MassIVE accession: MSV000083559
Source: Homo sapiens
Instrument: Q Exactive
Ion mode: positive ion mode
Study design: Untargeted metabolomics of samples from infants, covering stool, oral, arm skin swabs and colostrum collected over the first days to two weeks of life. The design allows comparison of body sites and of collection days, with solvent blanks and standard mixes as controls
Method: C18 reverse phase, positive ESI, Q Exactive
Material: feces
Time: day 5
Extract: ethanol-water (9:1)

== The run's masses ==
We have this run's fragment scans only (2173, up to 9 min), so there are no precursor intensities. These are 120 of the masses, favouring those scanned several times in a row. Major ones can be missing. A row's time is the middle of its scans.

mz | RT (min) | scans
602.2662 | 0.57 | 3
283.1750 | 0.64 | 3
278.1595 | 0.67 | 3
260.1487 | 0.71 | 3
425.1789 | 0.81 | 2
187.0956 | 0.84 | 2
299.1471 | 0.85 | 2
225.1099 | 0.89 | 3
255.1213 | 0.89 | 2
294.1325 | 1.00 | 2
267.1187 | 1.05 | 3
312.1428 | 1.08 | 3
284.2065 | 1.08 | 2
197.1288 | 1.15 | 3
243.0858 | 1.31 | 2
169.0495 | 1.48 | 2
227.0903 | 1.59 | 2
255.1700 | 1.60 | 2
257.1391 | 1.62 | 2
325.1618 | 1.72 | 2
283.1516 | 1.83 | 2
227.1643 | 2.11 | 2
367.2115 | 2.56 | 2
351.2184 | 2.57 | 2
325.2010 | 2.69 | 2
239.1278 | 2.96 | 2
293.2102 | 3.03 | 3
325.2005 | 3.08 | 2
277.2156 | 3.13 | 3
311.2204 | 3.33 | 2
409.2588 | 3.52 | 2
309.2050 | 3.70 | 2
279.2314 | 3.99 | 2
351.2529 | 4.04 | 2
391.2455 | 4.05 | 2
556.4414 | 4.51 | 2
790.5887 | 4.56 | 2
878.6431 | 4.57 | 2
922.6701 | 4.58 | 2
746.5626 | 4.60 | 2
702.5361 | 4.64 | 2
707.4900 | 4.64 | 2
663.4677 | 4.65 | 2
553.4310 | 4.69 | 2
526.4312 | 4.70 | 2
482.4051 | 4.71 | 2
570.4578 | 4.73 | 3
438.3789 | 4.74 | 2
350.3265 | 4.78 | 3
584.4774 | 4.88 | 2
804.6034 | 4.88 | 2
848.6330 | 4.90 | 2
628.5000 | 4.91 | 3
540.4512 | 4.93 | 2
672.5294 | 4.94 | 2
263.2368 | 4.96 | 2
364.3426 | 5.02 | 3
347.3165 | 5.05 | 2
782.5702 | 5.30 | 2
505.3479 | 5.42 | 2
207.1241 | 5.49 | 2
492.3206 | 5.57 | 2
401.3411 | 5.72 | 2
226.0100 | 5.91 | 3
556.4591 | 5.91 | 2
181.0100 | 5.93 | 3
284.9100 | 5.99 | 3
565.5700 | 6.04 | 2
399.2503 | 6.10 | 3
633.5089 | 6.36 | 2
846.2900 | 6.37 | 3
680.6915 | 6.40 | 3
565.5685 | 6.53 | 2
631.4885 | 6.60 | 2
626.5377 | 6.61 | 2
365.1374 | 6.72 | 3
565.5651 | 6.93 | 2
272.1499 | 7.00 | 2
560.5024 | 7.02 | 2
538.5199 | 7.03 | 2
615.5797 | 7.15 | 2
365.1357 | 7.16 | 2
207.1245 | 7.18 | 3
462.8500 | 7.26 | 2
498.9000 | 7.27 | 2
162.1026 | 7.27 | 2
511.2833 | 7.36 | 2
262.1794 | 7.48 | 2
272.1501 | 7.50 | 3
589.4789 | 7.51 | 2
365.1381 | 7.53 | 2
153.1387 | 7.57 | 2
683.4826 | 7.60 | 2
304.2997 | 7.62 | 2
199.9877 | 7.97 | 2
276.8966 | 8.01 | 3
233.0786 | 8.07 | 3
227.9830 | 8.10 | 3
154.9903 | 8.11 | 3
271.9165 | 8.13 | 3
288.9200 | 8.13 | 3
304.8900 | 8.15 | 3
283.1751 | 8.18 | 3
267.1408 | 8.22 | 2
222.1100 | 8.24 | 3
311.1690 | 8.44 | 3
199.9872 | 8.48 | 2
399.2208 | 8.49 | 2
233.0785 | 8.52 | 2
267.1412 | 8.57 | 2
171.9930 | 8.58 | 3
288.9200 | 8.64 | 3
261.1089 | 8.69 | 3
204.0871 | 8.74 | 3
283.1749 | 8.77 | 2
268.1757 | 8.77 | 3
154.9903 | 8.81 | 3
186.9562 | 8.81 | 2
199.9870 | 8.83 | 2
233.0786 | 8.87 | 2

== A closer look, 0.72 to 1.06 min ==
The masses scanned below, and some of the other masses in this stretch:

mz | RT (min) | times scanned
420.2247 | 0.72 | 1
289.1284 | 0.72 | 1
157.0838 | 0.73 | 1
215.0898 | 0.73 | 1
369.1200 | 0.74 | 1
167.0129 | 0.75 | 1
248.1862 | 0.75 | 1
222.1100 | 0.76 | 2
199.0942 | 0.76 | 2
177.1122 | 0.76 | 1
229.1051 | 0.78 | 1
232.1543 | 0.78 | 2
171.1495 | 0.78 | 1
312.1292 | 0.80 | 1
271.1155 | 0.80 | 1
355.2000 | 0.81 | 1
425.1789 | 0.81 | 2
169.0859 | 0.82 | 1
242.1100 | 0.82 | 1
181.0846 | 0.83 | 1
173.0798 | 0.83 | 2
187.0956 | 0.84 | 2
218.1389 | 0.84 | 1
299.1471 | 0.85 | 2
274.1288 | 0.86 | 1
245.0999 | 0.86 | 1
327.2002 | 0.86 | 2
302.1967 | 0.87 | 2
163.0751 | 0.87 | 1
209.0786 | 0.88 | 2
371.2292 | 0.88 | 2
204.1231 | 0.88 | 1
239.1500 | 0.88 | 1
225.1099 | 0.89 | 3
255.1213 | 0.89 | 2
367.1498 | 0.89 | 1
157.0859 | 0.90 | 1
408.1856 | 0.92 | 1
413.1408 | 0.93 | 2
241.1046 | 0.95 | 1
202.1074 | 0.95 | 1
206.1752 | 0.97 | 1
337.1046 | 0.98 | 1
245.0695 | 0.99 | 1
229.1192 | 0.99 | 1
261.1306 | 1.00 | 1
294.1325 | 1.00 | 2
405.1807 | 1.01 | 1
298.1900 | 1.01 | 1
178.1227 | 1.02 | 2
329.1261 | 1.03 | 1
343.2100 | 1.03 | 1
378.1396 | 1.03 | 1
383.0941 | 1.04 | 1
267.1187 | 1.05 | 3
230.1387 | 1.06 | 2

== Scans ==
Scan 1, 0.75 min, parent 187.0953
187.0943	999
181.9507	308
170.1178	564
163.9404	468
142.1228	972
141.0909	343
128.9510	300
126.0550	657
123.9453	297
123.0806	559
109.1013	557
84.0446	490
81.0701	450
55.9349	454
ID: Losses from the precursor: CH2O2 to 141.0909. Small ions: 109.1013 C8H13+, 81.0701 C6H9+.

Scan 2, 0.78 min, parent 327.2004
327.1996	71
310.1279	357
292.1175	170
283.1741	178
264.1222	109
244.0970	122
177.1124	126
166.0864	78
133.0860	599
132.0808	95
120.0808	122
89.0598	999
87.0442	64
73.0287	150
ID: Small ions: 132.0808 C9H10N+, 120.0808 C8H10N+, 89.0598 C4H9O2+, 87.0442 C4H7O2+, 73.0287 C3H5O2+. Often a marker: 89.0598 (polyethylene glycol unit); isomers are possible.

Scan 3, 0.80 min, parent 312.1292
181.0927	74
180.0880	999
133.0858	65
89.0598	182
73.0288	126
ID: [M+H]+ of C12H17N5O5; a weak lead is N2,N2-Dimethylguanosine, CN(C)c1nc2c(ncn2C2OC(CO)C(O)C2O)c(=O)[nH]1 or something close to it. Class: Purine nucleosides.
Annotated peaks:
- 73.0288 = C3H5O2+
- 89.0598 = C4H9O2+
- 133.0858 = C6H13O3+
- 180.0880 = C7H10N5O+
Candidates for C12H17N5O5 [M+H]+, with the chance of each:
- N2,N2-Dimethylguanosine, CN(C)c1nc2c(ncn2C2OC(CO)C(O)C2O)c(=O)[nH]1, p=0.18
- OCCNc1ncnc2c1ncn2C1OC(CO)C(O)C1O, p=0.03
- something else, p=0.79

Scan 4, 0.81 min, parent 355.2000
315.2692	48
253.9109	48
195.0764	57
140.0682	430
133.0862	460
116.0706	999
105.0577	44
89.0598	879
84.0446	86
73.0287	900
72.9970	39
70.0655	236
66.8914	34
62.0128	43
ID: Small ions: 116.0706 C5H10NO2+, 89.0598 C4H9O2+, 84.0446 C4H6NO+, 73.0287 C3H5O2+, 70.0655 C4H8N+. Often a marker: 89.0598 (polyethylene glycol unit), 70.0655 (proline immonium); isomers are possible.

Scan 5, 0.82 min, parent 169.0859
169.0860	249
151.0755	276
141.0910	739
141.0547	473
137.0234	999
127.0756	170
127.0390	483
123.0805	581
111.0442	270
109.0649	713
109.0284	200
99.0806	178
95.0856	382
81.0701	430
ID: C9H13O3+; most likely C9H12O3 as [M+H]+. No structure assigned.
Annotated peaks:
- 81.0701 = C6H9+ loss of C3H4O3
- 95.0856 = C7H11+ loss of C2H2O3
- 99.0806 = C6H11O+ loss of C3H2O2
- 109.0284 = C6H5O2+ loss of C3H8O
- 109.0649 = C7H9O+ loss of C2H4O2
- 111.0442 = C6H7O2+ loss of C3H6O
- 123.0805 = C8H11O+ loss of CH2O2
- 127.0390 = C6H7O3+ loss of C3H6
- 127.0756 = C7H11O2+ loss of C2H2O
- 141.0547 = C7H9O3+ loss of C2H4
- 141.0910 = C8H13O2+ loss of CO
- 151.0755 = C9H11O2+ loss of H2O
- 169.0860 = precursor
Candidates for C9H12O3 [M+H]+, with the chance of each:
- Epoxyoxophorone, CC1(C)CC(=O)C2OC2(C)C1=O, p=0.05
- 8-oxaspiro[4.5]decane-7,9-dione, O=C1CC2(CCCC2)CC(=O)O1, p=0.05
- something else, p=0.90

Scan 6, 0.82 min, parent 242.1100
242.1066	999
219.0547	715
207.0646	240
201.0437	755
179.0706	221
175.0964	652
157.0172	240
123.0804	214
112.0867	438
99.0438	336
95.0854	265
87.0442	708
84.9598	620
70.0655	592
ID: Small ions: 87.0442 C4H7O2+, 70.0655 C4H8N+. Often a marker: 70.0655 (proline immonium); isomers are possible.

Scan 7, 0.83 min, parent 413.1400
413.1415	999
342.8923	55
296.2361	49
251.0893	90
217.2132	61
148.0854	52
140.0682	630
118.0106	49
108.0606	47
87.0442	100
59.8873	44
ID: The ion is C17H26NaO10+. A better scan would help confirm this.

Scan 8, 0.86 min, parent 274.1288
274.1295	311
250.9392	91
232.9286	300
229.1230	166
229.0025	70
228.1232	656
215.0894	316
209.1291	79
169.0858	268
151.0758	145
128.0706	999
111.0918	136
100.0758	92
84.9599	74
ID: Ion formula probably C12H20NO6+. A better scan would help confirm this.
Annotated peaks:
- 151.0758 = C9H11O2+
- 169.0858 = C9H13O3+
- 228.1232 = C11H18NO4+ loss of CH2O2
- 274.1295 = precursor

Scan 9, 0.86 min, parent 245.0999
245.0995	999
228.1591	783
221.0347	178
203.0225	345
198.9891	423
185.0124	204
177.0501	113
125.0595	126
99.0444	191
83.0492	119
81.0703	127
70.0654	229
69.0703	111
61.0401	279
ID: Small ions: 81.0703 C6H9+, 70.0654 C4H8N+, 69.0703 C5H9+. Often a marker: 70.0654 (proline immonium); isomers are possible.

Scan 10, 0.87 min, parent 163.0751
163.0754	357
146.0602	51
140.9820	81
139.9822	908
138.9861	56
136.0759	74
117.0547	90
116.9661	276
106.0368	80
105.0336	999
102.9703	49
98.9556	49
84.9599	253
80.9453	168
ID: The ion is C10H11O2+. May be an in-source fragment. Much of the strong signal is not assigned to this ion.

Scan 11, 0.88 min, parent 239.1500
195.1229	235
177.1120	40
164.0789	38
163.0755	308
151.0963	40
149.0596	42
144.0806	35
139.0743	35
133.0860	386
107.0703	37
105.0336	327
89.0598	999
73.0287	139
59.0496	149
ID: Likely pentaethylene glycol, OCCOCCOCCOCCOCCO or a close isomer (C10H22O6, [M+H]+). Class: Organooxygen compounds.
Annotated peaks:
- 59.0496 = C3H7O+
- 73.0287 = C3H5O2+
- 89.0598 = C4H9O2+
- 105.0336 = C7H5O+
- 133.0860 = C6H13O3+
- 195.1229 = C8H19O5+ loss of C2H4O
Candidates for C10H22O6 [M+H]+, with the chance of each:
- pentaethylene glycol, OCCOCCOCCOCCOCCO, p=0.45
- something else, p=0.55

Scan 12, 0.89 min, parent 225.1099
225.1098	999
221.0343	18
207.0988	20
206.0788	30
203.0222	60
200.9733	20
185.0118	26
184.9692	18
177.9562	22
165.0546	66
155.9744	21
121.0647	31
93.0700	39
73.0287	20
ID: Losses from the precursor: H2O to 207.0988. Small ions: 73.0287 C3H5O2+.

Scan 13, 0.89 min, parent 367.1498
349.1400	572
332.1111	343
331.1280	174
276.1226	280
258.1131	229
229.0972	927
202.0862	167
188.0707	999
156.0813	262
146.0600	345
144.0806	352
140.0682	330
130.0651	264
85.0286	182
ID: Likely 1-beta-D-Glucopyranosyl-L-tryptophan, NC(Cc1cn(C2OC(CO)C(O)C(O)C2O)c2ccccc12)C(=O)O or a close isomer (C17H22N2O7, [M+H]+).
Annotated peaks:
- 85.0286 = C4H5O2+
- 130.0651 = C9H8N+
- 144.0806 = C10H10N+
- 146.0600 = C9H8NO+
- 156.0813 = C11H10N+
- 188.0707 = C11H10NO2+
- 202.0862 = C12H12NO2+
- 229.0972 = C13H13N2O2+
- 258.1131 = C15H16NO3+
- 276.1226 = C15H18NO4+ loss of C2H5NO3
- 331.1280 = C17H19N2O5+ loss of 2 H2O
- 332.1111 = C17H18NO6+ loss of H2O + NH3
- 349.1400 = C17H21N2O6+ loss of H2O

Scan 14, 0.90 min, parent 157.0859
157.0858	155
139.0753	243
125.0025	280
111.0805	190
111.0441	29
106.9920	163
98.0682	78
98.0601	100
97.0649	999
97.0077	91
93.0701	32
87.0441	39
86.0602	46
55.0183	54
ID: C8H13O3+; most likely C8H12O3 as [M+H]+. No structure assigned.
Annotated peaks:
- 55.0183 = C3H3O+
- 97.0649 = C6H9O+ loss of C2H4O2
- 111.0805 = C7H11O+ loss of CH2O2
- 139.0753 = C8H11O2+ loss of H2O
- 157.0858 = precursor
Candidates for C8H12O3 [M+H]+, with the chance of each:
- 6-(2-oxopropyl)oxan-2-one, CC(=O)CC1CCCC(=O)O1, p=0.14
- 5-butanoyloxolan-2-one, CCCC(=O)C1CCC(=O)O1, p=0.08
- 3-(3-oxobutyl)oxolan-2-one, CC(=O)CCC1CCOC1=O, p=0.04
- something else, p=0.74

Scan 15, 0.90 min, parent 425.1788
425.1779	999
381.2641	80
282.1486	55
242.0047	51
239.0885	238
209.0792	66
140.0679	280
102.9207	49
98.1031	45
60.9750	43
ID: The ion is C19H30NaO9+. This ion alone may not settle the call.

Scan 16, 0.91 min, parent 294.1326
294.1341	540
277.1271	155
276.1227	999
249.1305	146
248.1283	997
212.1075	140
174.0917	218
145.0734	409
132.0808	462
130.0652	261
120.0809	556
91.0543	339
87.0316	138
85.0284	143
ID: The ion is C15H20NO5+.
Annotated peaks:
- 85.0284 = C4H5O2+
- 91.0543 = C7H7+
- 120.0809 = C8H10N+
- 130.0652 = C9H8N+
- 132.0808 = C9H10N+
- 174.0917 = C11H12NO+
- 212.1075 = C14H14NO+
- 248.1283 = C14H18NO3+ loss of CH2O2
- 276.1227 = C15H18NO4+ loss of H2O
- 294.1341 = precursor

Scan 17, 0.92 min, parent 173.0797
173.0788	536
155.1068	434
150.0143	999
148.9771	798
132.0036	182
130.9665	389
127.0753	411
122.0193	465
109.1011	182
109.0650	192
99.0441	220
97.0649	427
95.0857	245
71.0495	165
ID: Losses from the precursor: CH2O2 to 127.0753, CH2O2 + H2O to 109.0650. Small ions: 95.0857 C7H11+.

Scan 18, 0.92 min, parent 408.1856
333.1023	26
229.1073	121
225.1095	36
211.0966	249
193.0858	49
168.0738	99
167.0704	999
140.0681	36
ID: [M+NH4]+ of C17H26O10; a weak lead is COc1cc(CC(O)CO)cc(OC)c1OC1OC(CO)C(O)C(O)C1O or something close to it.
Annotated peaks:
- 167.0704 = C9H11O3+
- 193.0858 = C11H13O3+
- 211.0966 = C11H15O4+
- 229.1073 = C11H17O5+

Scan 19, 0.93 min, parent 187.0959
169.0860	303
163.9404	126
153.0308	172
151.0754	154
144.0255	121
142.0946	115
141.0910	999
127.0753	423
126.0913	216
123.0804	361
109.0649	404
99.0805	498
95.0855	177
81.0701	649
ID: The ion is C9H15O4+. A better scan would help confirm this.
Annotated peaks:
- 81.0701 = C6H9+
- 95.0855 = C7H11+ loss of C2H4O4
- 99.0805 = C6H11O+ loss of C3H4O3
- 109.0649 = C7H9O+ loss of C2H6O3
- 123.0804 = C8H11O+ loss of CH2O2 + H2O
- 127.0753 = C7H11O2+ loss of C2H4O2
- 141.0910 = C8H13O2+ loss of CH2O2
- 151.0754 = C9H11O2+ loss of 2 H2O
- 169.0860 = C9H13O3+ loss of H2O

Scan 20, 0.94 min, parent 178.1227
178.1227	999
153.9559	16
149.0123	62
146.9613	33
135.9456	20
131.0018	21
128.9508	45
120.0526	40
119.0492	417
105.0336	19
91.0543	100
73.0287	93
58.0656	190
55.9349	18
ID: C11H16NO+; most likely C11H16NO as [M]+. No structure assigned.
Annotated peaks:
- 58.0656 = C3H8N+
- 91.0543 = C7H7+ loss of C4H9NO
- 105.0336 = C7H5O+ loss of C4H11N
- 119.0492 = C8H7O+ loss of C3H9N
- 178.1227 = precursor
Candidates for C11H16NO [M]+, with the chance of each:
- trimethyl(phenacyl)azanium, C[N+](C)(C)CC(=O)c1ccccc1, p=0.52
- something else, p=0.48

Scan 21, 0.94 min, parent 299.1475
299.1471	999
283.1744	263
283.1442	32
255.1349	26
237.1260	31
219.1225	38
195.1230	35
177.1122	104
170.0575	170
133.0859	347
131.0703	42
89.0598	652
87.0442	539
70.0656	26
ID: Ion formula probably C15H23O6+. The call may need more than this one scan.
Annotated peaks:
- 87.0442 = C4H7O2+
- 89.0598 = C4H9O2+
- 131.0703 = C6H11O3+
- 133.0859 = C6H13O3+
- 170.0575 = C8H10O4+•
- 177.1122 = C8H17O4+
- 195.1230 = C8H19O5+
- 219.1225 = C10H19O5+ loss of C5H4O
- 299.1471 = precursor

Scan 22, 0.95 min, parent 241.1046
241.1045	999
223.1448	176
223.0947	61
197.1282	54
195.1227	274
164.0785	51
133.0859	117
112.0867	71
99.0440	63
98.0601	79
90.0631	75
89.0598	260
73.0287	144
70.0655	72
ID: Losses from the precursor: H2O to 223.0947. Small ions: 89.0598 C4H9O2+, 73.0287 C3H5O2+, 70.0655 C4H8N+. Often a marker: 89.0598 (polyethylene glycol unit), 70.0655 (proline immonium); isomers are possible.

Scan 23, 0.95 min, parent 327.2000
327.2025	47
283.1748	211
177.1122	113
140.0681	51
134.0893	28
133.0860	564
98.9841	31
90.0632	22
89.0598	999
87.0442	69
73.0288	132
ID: [M+H]+ of C14H30O8; best candidate, uncertain: heptaethylene glycol, OCCOCCOCCOCCOCCOCCOCCO. Class: Organooxygen compounds.
Annotated peaks:
- 73.0288 = C3H5O2+
- 87.0442 = C4H7O2+
- 89.0598 = C4H9O2+
- 133.0860 = C6H13O3+
- 177.1122 = C8H17O4+
- 283.1748 = C12H27O7+ loss of C2H4O
- 327.2025 = precursor
Candidates for C14H30O8 [M+H]+, with the chance of each:
- heptaethylene glycol, OCCOCCOCCOCCOCCOCCOCCO, p=0.59
- something else, p=0.41

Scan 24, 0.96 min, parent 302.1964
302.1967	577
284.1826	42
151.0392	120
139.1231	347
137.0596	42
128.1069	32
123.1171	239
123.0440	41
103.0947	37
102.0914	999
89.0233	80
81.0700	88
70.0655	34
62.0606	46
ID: [M+H]+ of C15H27NO5; best candidate, uncertain: CC1(C)CC(OC(=O)CCC(=O)O)CC(C)(C)N1CCO.
Annotated peaks:
- 62.0606 = C2H8NO+
- 81.0700 = C6H9+
- 89.0233 = C3H5O3+
- 102.0914 = C5H12NO+
- 123.0440 = C7H7O2+
- 123.1171 = C9H15+
- 137.0596 = C8H9O2+
- 151.0392 = C8H7O3+
- 302.1967 = precursor
Candidates for C15H27NO5 [M+H]+, with the chance of each:
- CC1(C)CC(OC(=O)CCC(=O)O)CC(C)(C)N1CCO, p=0.60
- CC1(C)CC(O)CC(C)(C)N1CCOC(=O)CCC(=O)O, p=0.05
- CCON1C(C)(C)CC(OC(=O)CCC(=O)O)CC1(C)C, p=0.04
- CC(O)N1C(C)(C)CC(OC(=O)CCC(=O)O)CC1(C)C, p=0.03
- something else, p=0.28

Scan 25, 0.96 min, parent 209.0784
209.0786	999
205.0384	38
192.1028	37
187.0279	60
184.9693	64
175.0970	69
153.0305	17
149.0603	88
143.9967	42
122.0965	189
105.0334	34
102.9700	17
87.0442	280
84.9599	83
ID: The ion is C9H14NaO4+. This ion alone may not settle the call.

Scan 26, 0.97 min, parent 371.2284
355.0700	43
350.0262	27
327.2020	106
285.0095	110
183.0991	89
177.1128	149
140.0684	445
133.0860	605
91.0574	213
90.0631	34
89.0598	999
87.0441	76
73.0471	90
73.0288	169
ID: Likely Octaethylene glycol, OCCOCCOCCOCCOCCOCCOCCOCCO (C16H34O9, [M+H]+). Class: Organooxygen compounds.
Annotated peaks:
- 73.0288 = C3H5O2+
- 87.0441 = C4H7O2+
- 89.0598 = C4H9O2+ (*CCOCCO)
- 133.0860 = C6H13O3+ (*CCOCCOCCO)
- 177.1128 = C8H17O4+ (*CCOCCOCCOCCO)
- 327.2020 = C14H31O8+ loss of C2H4O
Candidates for C16H34O9 [M+H]+, with the chance of each:
- Octaethylene glycol, OCCOCCOCCOCCOCCOCCOCCOCCO, p=0.88
- something else, p=0.12

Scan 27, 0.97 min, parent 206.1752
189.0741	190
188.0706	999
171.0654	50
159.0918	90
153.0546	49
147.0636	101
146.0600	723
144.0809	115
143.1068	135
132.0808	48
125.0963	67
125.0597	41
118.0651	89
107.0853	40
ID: Ion formula probably C10H24NO3+. A better scan would help confirm this. Much of the strong signal is not assigned to this ion.

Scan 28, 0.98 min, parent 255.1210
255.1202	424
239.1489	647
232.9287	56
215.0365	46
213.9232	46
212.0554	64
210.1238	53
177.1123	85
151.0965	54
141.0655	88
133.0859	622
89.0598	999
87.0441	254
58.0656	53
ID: Ion formula probably C11H20NaO5+. A better scan would help confirm this.
Annotated peaks:
- 87.0441 = C4H7O2+
- 89.0598 = C4H9O2+
- 133.0859 = C6H13O3+
- 151.0965 = C6H15O4+
- 177.1123 = C8H17O4+ loss of C3H3NaO
- 255.1202 = precursor

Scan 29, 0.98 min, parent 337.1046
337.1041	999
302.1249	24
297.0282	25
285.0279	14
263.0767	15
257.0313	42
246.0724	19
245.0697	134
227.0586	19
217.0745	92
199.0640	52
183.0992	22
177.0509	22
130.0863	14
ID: Ion formula probably C18H18NaO5+. A better scan would help confirm this.

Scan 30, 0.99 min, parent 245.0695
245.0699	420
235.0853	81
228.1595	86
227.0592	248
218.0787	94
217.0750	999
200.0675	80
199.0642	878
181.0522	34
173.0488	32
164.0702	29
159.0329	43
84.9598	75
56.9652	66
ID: Likely metal adduct ion.

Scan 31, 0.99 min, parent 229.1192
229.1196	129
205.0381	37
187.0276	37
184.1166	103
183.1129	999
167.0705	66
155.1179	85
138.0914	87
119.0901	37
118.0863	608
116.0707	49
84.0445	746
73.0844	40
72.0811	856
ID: The ion is C10H17N2O4+. Class: Carboxylic acids and derivatives.
Annotated peaks:
- 72.0811 = C4H10N+
- 84.0445 = C4H6NO+
- 116.0707 = C5H10NO2+
- 118.0863 = C5H12NO2+
- 138.0914 = C8H12NO+ loss of C2H5NO3
- 155.1179 = C8H15N2O+ loss of C2H2O3
- 167.0705 = C9H11O3+ loss of CH6N2O
- 183.1129 = C9H15N2O2+ loss of CH2O2
- 229.1196 = precursor
Candidates for C10H16N2O4 [M+H]+, with the chance of each:
- Pyroglutamylvaline, CC(C)C(NC(=O)C1CCC(=O)N1)C(=O)O, p=0.29
- 3-(3,6-dioxo-5-propan-2-ylpiperazin-2-yl)propanoic acid, CC(C)C1NC(=O)C(CCC(=O)O)NC1=O, p=0.07
- something else, p=0.64

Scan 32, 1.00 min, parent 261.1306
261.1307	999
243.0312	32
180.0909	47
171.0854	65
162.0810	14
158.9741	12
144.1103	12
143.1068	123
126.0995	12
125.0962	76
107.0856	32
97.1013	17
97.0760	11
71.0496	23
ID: Likely pentaethylene glycol, OCCOCCOCCOCCOCCO (C10H22O6, [M+Na]+). Class: Organooxygen compounds. This ion alone may not settle the call.
Annotated peaks:
- 71.0496 = C4H7O+
- 97.1013 = C7H13+
- 107.0856 = C8H11+
- 125.0962 = C8H13O+
- 143.1068 = C8H15O2+
- 261.1307 = precursor

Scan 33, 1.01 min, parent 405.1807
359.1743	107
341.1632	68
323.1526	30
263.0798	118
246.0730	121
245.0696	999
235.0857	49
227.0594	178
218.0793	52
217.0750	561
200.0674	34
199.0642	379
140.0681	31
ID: Losses from the precursor: CH2O2 to 359.1743. Formula candidates: C16H29N4O6S+ 0.13.

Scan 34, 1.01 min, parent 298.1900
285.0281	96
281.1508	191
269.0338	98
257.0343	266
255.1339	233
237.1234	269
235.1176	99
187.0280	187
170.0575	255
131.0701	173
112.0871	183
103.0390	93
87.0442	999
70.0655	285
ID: Small ions: 87.0442 C4H7O2+, 70.0655 C4H8N+. Often a marker: 70.0655 (proline immonium); isomers are possible.

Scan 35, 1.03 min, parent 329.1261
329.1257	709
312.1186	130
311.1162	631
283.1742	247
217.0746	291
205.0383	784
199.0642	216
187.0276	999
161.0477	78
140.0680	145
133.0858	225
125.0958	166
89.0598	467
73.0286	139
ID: Losses from the precursor: H2O to 311.1162. Small ions: 89.0598 C4H9O2+, 73.0286 C3H5O2+. Often a marker: 89.0598 (polyethylene glycol unit); isomers are possible.

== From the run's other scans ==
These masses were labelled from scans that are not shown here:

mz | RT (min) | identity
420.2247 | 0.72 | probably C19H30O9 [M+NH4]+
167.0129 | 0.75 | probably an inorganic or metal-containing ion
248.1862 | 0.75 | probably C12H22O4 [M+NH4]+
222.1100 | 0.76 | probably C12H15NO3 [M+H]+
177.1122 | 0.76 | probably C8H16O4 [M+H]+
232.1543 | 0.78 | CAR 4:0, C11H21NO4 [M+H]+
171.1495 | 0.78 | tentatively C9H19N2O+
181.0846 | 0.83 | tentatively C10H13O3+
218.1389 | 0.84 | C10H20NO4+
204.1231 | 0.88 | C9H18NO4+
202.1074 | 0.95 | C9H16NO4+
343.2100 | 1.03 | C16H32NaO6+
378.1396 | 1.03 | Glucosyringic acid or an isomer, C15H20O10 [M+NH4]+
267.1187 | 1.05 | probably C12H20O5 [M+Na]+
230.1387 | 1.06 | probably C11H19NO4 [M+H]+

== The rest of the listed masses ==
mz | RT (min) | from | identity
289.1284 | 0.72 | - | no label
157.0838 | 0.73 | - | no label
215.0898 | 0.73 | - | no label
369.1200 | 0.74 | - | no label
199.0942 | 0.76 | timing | probably [M+Na]+ of the molecule that gives 177.1122 (C8H16O4)
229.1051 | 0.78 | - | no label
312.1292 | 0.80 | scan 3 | tentatively N2,N2-Dimethylguanosine or an isomer, C12H17N5O5 [M+H]+
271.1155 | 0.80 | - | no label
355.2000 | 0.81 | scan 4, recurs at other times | no label (perhaps background, or a peak's tail)
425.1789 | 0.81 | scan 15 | probably C19H30NaO9+
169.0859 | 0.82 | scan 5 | probably C9H12O3 [M+H]+
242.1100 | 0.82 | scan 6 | no label
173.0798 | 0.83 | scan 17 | no label
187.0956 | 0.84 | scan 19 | probably C9H15O4+
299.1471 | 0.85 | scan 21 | tentatively C15H23O6+
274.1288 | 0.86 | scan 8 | tentatively C12H20NO6+
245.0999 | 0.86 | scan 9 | no label
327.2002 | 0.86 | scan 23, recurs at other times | tentatively heptaethylene glycol, C14H30O8 [M+H]+, usually a lab contaminant (perhaps background, or a peak's tail)
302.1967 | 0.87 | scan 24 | tentatively CC1(C)CC(OC(=O)CCC(=O)O)CC(C)(C)N1CCO, C15H27NO5 [M+H]+, usually a lab contaminant
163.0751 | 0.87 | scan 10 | probably C10H11O2+ (the spectrum may be mixed)
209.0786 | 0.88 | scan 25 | probably C9H14NaO4+
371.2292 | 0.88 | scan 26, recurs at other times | likely Octaethylene glycol, C16H34O9 [M+H]+, usually a lab contaminant (perhaps background, or a peak's tail)
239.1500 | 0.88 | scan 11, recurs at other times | likely pentaethylene glycol or an isomer, C10H22O6 [M+H]+, usually a lab contaminant (perhaps background, or a peak's tail)
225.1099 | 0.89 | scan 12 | no label
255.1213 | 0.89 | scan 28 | tentatively C11H20NaO5+
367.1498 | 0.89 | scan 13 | likely 1-beta-D-Glucopyranosyl-L-tryptophan or an isomer, C17H22N2O7 [M+H]+
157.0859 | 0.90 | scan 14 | probably C8H12O3 [M+H]+
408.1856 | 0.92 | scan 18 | tentatively COc1cc(CC(O)CO)cc(OC)c1OC1OC(CO)C(O)C(O)C1O or an isomer, C17H26O10 [M+NH4]+
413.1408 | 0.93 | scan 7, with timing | probably [M+Na]+ of the molecule that gives 408.1856 (tentatively COc1cc(CC(O)CO)cc(OC)c1OC1OC(CO)C(O)C(O)C1O or an isomer)
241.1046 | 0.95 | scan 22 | no label
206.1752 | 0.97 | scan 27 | tentatively C10H24NO3+ (the spectrum may be mixed)
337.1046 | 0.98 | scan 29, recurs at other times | tentatively C18H18NaO5+ (perhaps background, or a peak's tail)
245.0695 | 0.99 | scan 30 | probably a metal adduct ion
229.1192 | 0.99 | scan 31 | C10H17N2O4+
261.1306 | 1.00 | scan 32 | likely pentaethylene glycol, C10H22O6 [M+Na]+, usually a lab contaminant
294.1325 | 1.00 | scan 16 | C15H20NO5+
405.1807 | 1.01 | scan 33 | no label
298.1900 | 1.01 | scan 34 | no label
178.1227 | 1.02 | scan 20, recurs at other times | probably C11H16NO [M]+ (perhaps background, or a peak's tail)
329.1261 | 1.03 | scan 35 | no label
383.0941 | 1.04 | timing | probably [M+Na]+ of the molecule that gives 378.1396 (Glucosyringic acid or an isomer)

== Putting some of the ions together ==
- At 0.76 min, 2 masses probably come from one molecule, C8H16O4: 177.1122 [M+H]+ and 199.0942 [M+Na]+.
- At 0.92 min, 2 masses probably come from one molecule, tentatively COc1cc(CC(O)CO)cc(OC)c1OC1OC(CO)C(O)C(O)C1O or an isomer (C17H26O10): 408.1856 [M+NH4]+ and 413.1408 [M+Na]+.
- At 1.03 min, 2 masses probably come from one molecule, Glucosyringic acid or an isomer (C15H20O10): 378.1396 [M+NH4]+ and 383.0941 [M+Na]+.